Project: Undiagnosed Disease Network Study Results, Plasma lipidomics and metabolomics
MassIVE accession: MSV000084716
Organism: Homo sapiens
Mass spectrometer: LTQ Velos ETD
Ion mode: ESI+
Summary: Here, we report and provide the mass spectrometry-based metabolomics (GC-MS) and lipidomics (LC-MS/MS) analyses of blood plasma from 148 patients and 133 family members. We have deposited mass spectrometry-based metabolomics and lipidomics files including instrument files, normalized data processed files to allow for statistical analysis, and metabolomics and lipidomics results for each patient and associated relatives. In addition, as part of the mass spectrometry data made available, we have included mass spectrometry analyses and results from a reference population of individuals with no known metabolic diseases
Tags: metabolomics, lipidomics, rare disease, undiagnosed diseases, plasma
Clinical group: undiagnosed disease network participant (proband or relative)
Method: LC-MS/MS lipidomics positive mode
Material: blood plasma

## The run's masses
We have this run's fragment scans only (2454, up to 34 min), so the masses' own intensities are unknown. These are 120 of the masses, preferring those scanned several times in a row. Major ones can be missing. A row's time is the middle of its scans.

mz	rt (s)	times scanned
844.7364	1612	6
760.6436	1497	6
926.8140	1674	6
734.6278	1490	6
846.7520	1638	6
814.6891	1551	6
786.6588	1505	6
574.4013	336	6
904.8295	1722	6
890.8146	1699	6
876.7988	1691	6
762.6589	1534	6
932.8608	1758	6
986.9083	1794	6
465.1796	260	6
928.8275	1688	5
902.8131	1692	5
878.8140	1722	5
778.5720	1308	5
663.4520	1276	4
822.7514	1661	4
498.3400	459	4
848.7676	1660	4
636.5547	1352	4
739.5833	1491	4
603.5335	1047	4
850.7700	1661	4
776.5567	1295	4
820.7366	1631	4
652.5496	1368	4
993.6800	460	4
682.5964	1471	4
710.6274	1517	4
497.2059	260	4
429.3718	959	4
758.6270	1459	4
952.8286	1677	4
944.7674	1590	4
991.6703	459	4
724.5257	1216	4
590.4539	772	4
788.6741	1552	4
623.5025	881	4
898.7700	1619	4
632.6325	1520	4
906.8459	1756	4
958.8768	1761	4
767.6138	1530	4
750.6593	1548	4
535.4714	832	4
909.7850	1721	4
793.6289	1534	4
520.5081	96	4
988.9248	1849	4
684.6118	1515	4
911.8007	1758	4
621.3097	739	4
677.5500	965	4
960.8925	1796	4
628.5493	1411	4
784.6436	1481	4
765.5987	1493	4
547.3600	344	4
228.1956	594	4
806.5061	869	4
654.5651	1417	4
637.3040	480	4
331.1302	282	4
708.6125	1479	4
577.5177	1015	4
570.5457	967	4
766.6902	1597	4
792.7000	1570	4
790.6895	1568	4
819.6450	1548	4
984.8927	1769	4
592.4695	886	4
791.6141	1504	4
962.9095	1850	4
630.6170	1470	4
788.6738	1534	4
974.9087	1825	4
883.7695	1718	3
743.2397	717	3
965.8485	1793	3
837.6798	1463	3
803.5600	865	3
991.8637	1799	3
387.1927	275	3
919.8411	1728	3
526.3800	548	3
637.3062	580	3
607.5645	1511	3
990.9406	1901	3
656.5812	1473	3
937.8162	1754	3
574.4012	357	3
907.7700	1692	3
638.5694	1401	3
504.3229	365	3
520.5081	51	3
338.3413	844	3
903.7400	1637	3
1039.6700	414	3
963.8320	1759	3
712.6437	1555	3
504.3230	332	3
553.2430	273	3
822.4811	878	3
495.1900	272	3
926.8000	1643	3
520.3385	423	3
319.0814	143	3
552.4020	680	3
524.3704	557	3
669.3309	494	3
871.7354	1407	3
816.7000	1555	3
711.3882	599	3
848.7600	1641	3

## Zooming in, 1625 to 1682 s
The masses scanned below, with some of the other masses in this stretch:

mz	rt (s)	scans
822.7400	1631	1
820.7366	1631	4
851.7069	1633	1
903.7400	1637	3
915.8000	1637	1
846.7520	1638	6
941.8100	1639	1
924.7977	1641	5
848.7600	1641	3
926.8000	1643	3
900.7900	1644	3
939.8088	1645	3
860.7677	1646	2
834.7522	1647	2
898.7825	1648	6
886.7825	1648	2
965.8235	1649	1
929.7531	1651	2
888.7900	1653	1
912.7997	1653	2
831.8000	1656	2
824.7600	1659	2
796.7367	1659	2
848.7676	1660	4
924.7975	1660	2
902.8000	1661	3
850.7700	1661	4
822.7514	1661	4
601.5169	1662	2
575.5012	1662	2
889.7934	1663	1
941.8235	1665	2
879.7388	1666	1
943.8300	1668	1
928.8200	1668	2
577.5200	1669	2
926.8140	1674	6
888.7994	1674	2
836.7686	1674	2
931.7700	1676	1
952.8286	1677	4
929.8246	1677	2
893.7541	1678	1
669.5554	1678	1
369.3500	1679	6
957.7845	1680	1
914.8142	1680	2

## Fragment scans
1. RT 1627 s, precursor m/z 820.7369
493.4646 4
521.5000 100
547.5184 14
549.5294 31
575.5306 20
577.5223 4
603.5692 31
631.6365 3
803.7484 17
Ion formula C51H98NO6+; adduct and structure open. A better scan would help confirm this.

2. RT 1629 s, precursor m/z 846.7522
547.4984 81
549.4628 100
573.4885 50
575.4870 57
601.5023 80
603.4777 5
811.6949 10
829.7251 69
Ion formula probably C53H100NO6+. A better scan would help confirm this.

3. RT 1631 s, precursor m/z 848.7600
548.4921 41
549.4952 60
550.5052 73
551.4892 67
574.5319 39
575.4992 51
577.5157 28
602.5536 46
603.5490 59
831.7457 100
Ion formula probably C53H100NO6+. The selected precursor is its M+2 isotope peak.

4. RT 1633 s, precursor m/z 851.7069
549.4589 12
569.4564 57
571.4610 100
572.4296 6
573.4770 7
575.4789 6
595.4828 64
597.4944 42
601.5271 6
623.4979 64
Ion formula probably C53H96NaO6+. A better scan would help confirm this.

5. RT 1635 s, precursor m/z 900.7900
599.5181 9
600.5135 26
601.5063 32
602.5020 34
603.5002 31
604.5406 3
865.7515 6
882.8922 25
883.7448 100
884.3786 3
Ion formula probably C57H104NO6+. The selected precursor is its M+2 isotope peak.

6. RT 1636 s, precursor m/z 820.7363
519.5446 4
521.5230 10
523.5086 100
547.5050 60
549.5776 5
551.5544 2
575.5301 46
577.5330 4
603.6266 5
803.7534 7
C51H98NO6+; most likely C51H94O6 as [M+NH4]+. No structure assigned. (p = 0.93). Class: Glycerolipids. A better scan would help confirm this.
Assigned peaks: 547.5050 C36H67O3+ | 523.5086 C34H67O3+

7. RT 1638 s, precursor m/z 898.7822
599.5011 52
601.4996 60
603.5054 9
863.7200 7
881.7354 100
Ion formula C57H104NO6+; adduct and structure open. Much of the strong signal is not assigned to this ion.

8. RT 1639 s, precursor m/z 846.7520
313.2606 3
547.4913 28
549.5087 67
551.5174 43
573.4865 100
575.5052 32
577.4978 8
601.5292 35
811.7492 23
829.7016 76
Ion formula probably C53H100NO6+. (p = 0.87).
Assigned peaks: 575.5052 C37H67O4+ | 573.4865 C37H65O4+ | 547.4913 C32H67O6+

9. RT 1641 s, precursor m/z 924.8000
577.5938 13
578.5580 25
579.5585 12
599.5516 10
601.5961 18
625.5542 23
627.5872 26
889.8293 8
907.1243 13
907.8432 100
Ion formula probably C59H106NO6+.

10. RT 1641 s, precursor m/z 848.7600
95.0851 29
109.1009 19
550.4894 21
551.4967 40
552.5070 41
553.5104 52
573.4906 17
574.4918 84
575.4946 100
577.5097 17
Ion formula C53H100NO6+; adduct and structure open. The selected precursor is its M+2 isotope peak.

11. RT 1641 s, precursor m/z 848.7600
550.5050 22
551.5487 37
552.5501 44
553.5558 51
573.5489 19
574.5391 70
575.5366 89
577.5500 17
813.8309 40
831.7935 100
Ion formula probably C53H100NO6+. (p = 0.89) Class: Glycerolipids. The selected precursor is its M+2 isotope peak.

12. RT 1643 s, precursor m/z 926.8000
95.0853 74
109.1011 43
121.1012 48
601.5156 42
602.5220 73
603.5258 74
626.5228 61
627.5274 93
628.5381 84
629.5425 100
Fragments with one fitting formula: 121.1012 C9H13+, 109.1011 C8H13+, 95.0853 C7H11+.

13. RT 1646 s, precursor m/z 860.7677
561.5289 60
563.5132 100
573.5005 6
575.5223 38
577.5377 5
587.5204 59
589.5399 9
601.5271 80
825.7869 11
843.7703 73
Ion formula probably C54H102NO6+. A better scan would help confirm this.

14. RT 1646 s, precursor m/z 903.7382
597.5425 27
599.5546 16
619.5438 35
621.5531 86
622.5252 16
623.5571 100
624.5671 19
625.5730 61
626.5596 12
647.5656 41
Ion formula probably C57H100NaO6+.
Assigned peaks: 625.5730 C39H77O5+ | 597.5425 C37H73O5+

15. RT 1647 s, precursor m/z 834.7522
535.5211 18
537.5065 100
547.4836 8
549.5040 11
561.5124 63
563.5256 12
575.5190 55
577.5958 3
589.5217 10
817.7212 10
Ion formula probably C52H100NO6+.

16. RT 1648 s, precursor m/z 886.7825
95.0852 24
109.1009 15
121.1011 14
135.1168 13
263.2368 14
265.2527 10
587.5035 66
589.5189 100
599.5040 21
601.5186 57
triacylglycerol; TG 53:4; C56H100O6; [M+NH4]+.
Assigned peaks: 601.5186 C39H69O4+ | 599.5040 C39H67O4+ | 589.5189 C38H69O4+ | 587.5035 C38H67O4+ | 265.2527 C18H33O+ | 263.2368 C18H31O+ | 135.1168 C10H15+ | 121.1011 C9H13+ | 109.1009 C8H13+ | 95.0852 C7H11+

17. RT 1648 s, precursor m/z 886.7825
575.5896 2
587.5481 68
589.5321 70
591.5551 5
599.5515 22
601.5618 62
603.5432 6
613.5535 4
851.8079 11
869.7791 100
Ion formula probably C56H104NO6+. (p = 0.81).
Assigned peaks: 869.7791 C56H103NO5+• | 613.5535 C41H73O3+

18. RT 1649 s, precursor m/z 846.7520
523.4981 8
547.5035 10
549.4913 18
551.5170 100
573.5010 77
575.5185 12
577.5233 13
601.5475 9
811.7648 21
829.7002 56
Ion formula probably C53H100NO6+.

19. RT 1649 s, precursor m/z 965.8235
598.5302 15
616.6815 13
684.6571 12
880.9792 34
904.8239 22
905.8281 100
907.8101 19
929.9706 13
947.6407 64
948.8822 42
Ion formula probably C61H109N2O6+. This ion alone may not settle the call.

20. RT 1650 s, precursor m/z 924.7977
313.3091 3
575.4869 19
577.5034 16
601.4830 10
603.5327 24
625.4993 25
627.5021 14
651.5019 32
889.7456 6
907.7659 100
Ion formula C59H106NO6+; adduct and structure open.

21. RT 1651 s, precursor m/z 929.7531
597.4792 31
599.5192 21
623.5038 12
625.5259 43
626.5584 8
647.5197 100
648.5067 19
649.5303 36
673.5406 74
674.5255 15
C59H102NaO6+; most likely C59H102O6 as [M+Na]+. No structure assigned. (p = 0.90). Class: Glycerolipids. A better scan would help confirm this.
Assigned peaks: 674.5255 C43H71NaO4+• | 673.5406 C42H73O6+ | 648.5067 C41H69NaO4+• | 647.5197 C38H72NaO6+ | 623.5038 C41H67O4+ | 599.5192 C43H67O+

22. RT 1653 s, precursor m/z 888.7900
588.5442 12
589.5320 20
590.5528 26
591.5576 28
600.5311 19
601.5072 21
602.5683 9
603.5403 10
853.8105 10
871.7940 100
Ion formula probably C56H104NO6+. The selected precursor is its M+2 isotope peak.

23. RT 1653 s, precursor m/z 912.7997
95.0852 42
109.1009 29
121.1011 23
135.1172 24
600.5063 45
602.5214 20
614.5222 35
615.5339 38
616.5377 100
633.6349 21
Level 3: TG 55:5 | C58H102O6 | [M+NH4]+.
Assigned peaks: 633.6349 C46H81+ | 615.5339 C40H71O4+ | 135.1172 C10H15+ | 121.1011 C9H13+ | 109.1009 C8H13+ | 95.0852 C7H11+

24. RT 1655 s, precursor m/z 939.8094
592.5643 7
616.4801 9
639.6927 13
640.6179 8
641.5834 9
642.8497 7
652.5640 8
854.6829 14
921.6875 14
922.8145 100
Ion formula probably C59H107N2O6+. This ion alone may not settle the call.

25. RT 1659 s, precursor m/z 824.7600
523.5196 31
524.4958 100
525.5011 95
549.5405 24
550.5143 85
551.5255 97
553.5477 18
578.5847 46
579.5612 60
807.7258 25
Ion formula probably C51H100NO6+. The selected precursor is its M+2 isotope peak.

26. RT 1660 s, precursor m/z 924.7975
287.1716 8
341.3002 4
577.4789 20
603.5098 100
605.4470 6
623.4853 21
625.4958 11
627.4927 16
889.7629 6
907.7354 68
Ion formula C59H106NO6+; adduct and structure open. A better scan would help confirm this. Much of the strong signal is not assigned to this ion.

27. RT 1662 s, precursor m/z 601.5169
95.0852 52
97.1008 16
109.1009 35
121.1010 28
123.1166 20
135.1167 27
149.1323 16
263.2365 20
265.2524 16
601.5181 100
Ion formula probably C39H69O4+. (p = 0.85).
Assigned peaks: 601.5181 C39H69O4+ precursor | 265.2524 C18H33O+ | 263.2365 C18H31O+ | 149.1323 C11H17+ | 135.1167 C10H15+ | 123.1166 C9H15+ | 121.1010 C9H13+ | 109.1009 C8H13+ | 97.1008 C7H13+ | 95.0852 C7H11+

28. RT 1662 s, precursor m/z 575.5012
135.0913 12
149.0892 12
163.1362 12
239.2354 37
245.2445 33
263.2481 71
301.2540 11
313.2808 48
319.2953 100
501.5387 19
Ion formula probably C37H67O4+. A better scan would help confirm this. Much of the strong signal is not assigned to this ion.

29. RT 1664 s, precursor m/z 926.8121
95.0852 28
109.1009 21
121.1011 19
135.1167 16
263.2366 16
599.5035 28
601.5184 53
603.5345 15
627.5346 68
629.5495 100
triacylglycerol; TG 56:5; C59H104O6; [M+NH4]+.
Assigned peaks: 629.5495 C41H73O4+ | 627.5346 C41H71O4+ | 603.5345 C39H71O4+ | 601.5184 C39H69O4+ | 599.5035 C39H67O4+ | 263.2366 C18H31O+ | 135.1167 C10H15+ | 121.1011 C9H13+ | 109.1009 C8H13+ | 95.0852 C7H11+

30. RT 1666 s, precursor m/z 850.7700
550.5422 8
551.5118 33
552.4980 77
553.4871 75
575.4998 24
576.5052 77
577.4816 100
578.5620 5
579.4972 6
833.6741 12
Ion formula probably C53H102NO6+. The selected precursor is its M+2 isotope peak. (p = 0.62)

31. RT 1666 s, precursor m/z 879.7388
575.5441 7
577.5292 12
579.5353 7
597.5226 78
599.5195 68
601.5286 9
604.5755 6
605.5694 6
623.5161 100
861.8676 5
Ion formula C55H100NaO6+; adduct and structure open. A better scan would help confirm this.

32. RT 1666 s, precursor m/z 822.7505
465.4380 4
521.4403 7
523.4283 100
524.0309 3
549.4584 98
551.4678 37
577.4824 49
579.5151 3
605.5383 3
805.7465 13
Ion formula probably C51H100NO6+. A better scan would help confirm this.

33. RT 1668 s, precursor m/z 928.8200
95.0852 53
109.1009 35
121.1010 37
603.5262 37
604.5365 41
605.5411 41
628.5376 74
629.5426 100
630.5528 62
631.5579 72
Ion formula C59H108NO6+; adduct and structure open. The selected precursor is its M+2 isotope peak.

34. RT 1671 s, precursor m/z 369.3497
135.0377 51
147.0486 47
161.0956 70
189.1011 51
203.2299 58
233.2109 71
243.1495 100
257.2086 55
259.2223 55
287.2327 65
Ion formula C27H45+; adduct and structure open. A better scan would help confirm this. Much of the strong signal is not assigned to this ion.

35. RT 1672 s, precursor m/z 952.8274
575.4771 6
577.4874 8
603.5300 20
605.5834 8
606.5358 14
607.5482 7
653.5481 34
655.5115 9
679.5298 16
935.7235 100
[M+NH4]+ of TG 58:6, C61H106O6 (rule-based lipid annotation). Sum composition; the individual chains are not resolved.
Assigned peaks: 653.5481 C43H73O4+ | 606.5358 C42H70O2+• | 605.5834 C40H77O3+

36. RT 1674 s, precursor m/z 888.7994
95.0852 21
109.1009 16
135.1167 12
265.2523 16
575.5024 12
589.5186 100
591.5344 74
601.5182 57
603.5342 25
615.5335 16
triacylglycerol; TG 53:3; C56H102O6; [M+NH4]+. Sum composition; the individual chains are not resolved.
Assigned peaks: 615.5335 C40H71O4+ | 603.5342 C39H71O4+ | 601.5182 C39H69O4+ | 591.5344 C38H71O4+ | 589.5186 C38H69O4+ | 575.5024 C37H67O4+ | 265.2523 C18H33O+ | 135.1167 C10H15+ | 109.1009 C8H13+ | 95.0852 C7H11+

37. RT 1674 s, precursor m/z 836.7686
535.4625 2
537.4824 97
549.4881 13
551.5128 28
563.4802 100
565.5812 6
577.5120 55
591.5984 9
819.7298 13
Ion formula C52H102NO6+; adduct and structure open.

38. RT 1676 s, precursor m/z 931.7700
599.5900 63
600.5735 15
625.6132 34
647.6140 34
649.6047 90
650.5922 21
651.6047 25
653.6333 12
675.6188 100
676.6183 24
Elutes with scan 29, and the two masses fit one molecule, C59H104O6, as [M+NH4]+ there and [M+Na]+ here. That would make the ion C59H104NaO6+.

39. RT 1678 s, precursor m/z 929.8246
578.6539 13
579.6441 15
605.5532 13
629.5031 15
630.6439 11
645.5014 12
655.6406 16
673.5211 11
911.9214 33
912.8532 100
Ion formula probably C58H109N2O6+. This ion alone may not settle the call.

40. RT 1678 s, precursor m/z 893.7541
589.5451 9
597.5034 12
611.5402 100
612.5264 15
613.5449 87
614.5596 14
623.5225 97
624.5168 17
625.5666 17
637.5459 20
Elutes with scan 36, and the two masses fit one molecule, C56H102O6, as [M+NH4]+ there and [M+Na]+ here. So this ion is probably C56H102NaO6+.
Assigned peaks: 611.5402 C41H71O3+ | 597.5034 C34H70NaO6+

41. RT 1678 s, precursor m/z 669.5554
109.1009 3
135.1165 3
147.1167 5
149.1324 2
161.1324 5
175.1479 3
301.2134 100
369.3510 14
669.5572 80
Tentatively the lipid CE 18:3 (C45H74O2, [M+Na]+). (p = 0.55).
Assigned peaks: 669.5572 C45H74NaO2+ precursor | 369.3510 C27H45+ | 301.2134 C18H30NaO2+ | 161.1324 C12H17+ | 147.1167 C11H15+

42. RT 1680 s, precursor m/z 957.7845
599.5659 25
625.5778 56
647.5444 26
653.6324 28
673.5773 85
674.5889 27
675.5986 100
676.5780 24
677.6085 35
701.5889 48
Appears at about the same time as scan 35, and together they fit one molecule, C61H106O6, as [M+NH4]+ there and [M+Na]+ here. The ion is then C61H106NaO6+.
Assigned peaks: 701.5889 C48H77O3+ | 677.6085 C43H81O5+ | 673.5773 C43H77O5+ | 625.5778 C39H77O5+

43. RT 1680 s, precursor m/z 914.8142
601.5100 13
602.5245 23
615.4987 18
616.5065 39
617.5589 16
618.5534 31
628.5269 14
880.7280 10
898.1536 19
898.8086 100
Ion formula C58H108NO6+; adduct and structure open.

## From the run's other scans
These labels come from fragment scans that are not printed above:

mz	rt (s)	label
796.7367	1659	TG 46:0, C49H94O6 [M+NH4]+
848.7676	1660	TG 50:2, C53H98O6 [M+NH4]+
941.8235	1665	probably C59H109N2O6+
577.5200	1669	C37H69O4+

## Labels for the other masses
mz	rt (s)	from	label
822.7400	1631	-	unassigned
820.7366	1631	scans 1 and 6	probably C51H94O6 [M+NH4]+
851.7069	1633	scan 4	tentatively C53H96NaO6+
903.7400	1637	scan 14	tentatively C57H100NaO6+
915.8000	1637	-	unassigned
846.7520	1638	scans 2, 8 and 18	tentatively C53H100NO6+
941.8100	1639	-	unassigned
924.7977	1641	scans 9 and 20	tentatively C59H106NO6+
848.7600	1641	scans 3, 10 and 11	perhaps an isotope peak of C53H100NO6+
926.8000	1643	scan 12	unassigned
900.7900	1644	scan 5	perhaps an isotope peak of C57H104NO6+
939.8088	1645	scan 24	tentatively C59H107N2O6+
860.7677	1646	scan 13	tentatively C54H102NO6+
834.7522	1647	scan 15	tentatively C52H100NO6+
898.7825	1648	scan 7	probably C57H104NO6+ (the spectrum may be mixed)
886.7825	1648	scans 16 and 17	TG 53:4, C56H100O6 [M+NH4]+
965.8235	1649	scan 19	tentatively C61H109N2O6+
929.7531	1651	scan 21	probably C59H102O6 [M+Na]+
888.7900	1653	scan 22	perhaps an isotope peak of C56H104NO6+
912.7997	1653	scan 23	TG 55:5, C58H102O6 [M+NH4]+
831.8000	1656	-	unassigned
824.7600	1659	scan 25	perhaps an isotope peak of C51H100NO6+
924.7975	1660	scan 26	probably C59H106NO6+ (the spectrum may be mixed)
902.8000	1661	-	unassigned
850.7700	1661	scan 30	perhaps an isotope peak of C53H102NO6+
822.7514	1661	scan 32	tentatively C51H100NO6+
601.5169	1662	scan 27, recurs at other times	tentatively C39H69O4+ (perhaps background, or a peak's tail)
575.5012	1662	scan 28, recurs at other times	tentatively C37H67O4+ (the spectrum may be mixed) (perhaps background, or a peak's tail)
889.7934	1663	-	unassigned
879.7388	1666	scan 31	probably C55H100NaO6+
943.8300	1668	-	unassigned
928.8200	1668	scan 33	perhaps an isotope peak of C59H108NO6+
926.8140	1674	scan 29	TG 56:5, C59H104O6 [M+NH4]+
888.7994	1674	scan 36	TG 53:3, C56H102O6 [M+NH4]+
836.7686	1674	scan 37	probably C52H102NO6+
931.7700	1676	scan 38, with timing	probably [M+Na]+ of the molecule that gives 926.8140 (TG 56:5)
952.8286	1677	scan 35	TG 58:6, C61H106O6 [M+NH4]+
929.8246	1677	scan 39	tentatively C58H109N2O6+
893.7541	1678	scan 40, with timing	probably [M+Na]+ of the molecule that gives 888.7994 (TG 53:3)
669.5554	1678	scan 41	tentatively CE 18:3, C45H74O2 [M+Na]+
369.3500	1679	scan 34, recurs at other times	probably C27H45+ (the spectrum may be mixed) (perhaps background, or a peak's tail)
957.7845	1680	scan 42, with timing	probably [M+Na]+ of the molecule that gives 952.8286 (TG 58:6)
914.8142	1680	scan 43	probably C58H108NO6+

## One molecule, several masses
- At 1674 s, 2 masses probably come from one molecule, TG 56:5 (C59H104O6): 926.8140 [M+NH4]+ and 931.7700 [M+Na]+.
- At 1674 s, 2 masses probably come from one molecule, TG 53:3 (C56H102O6): 888.7994 [M+NH4]+ and 893.7541 [M+Na]+.
- At 1677 s, 2 masses probably come from one molecule, TG 58:6 (C61H106O6): 952.8286 [M+NH4]+ and 957.7845 [M+Na]+.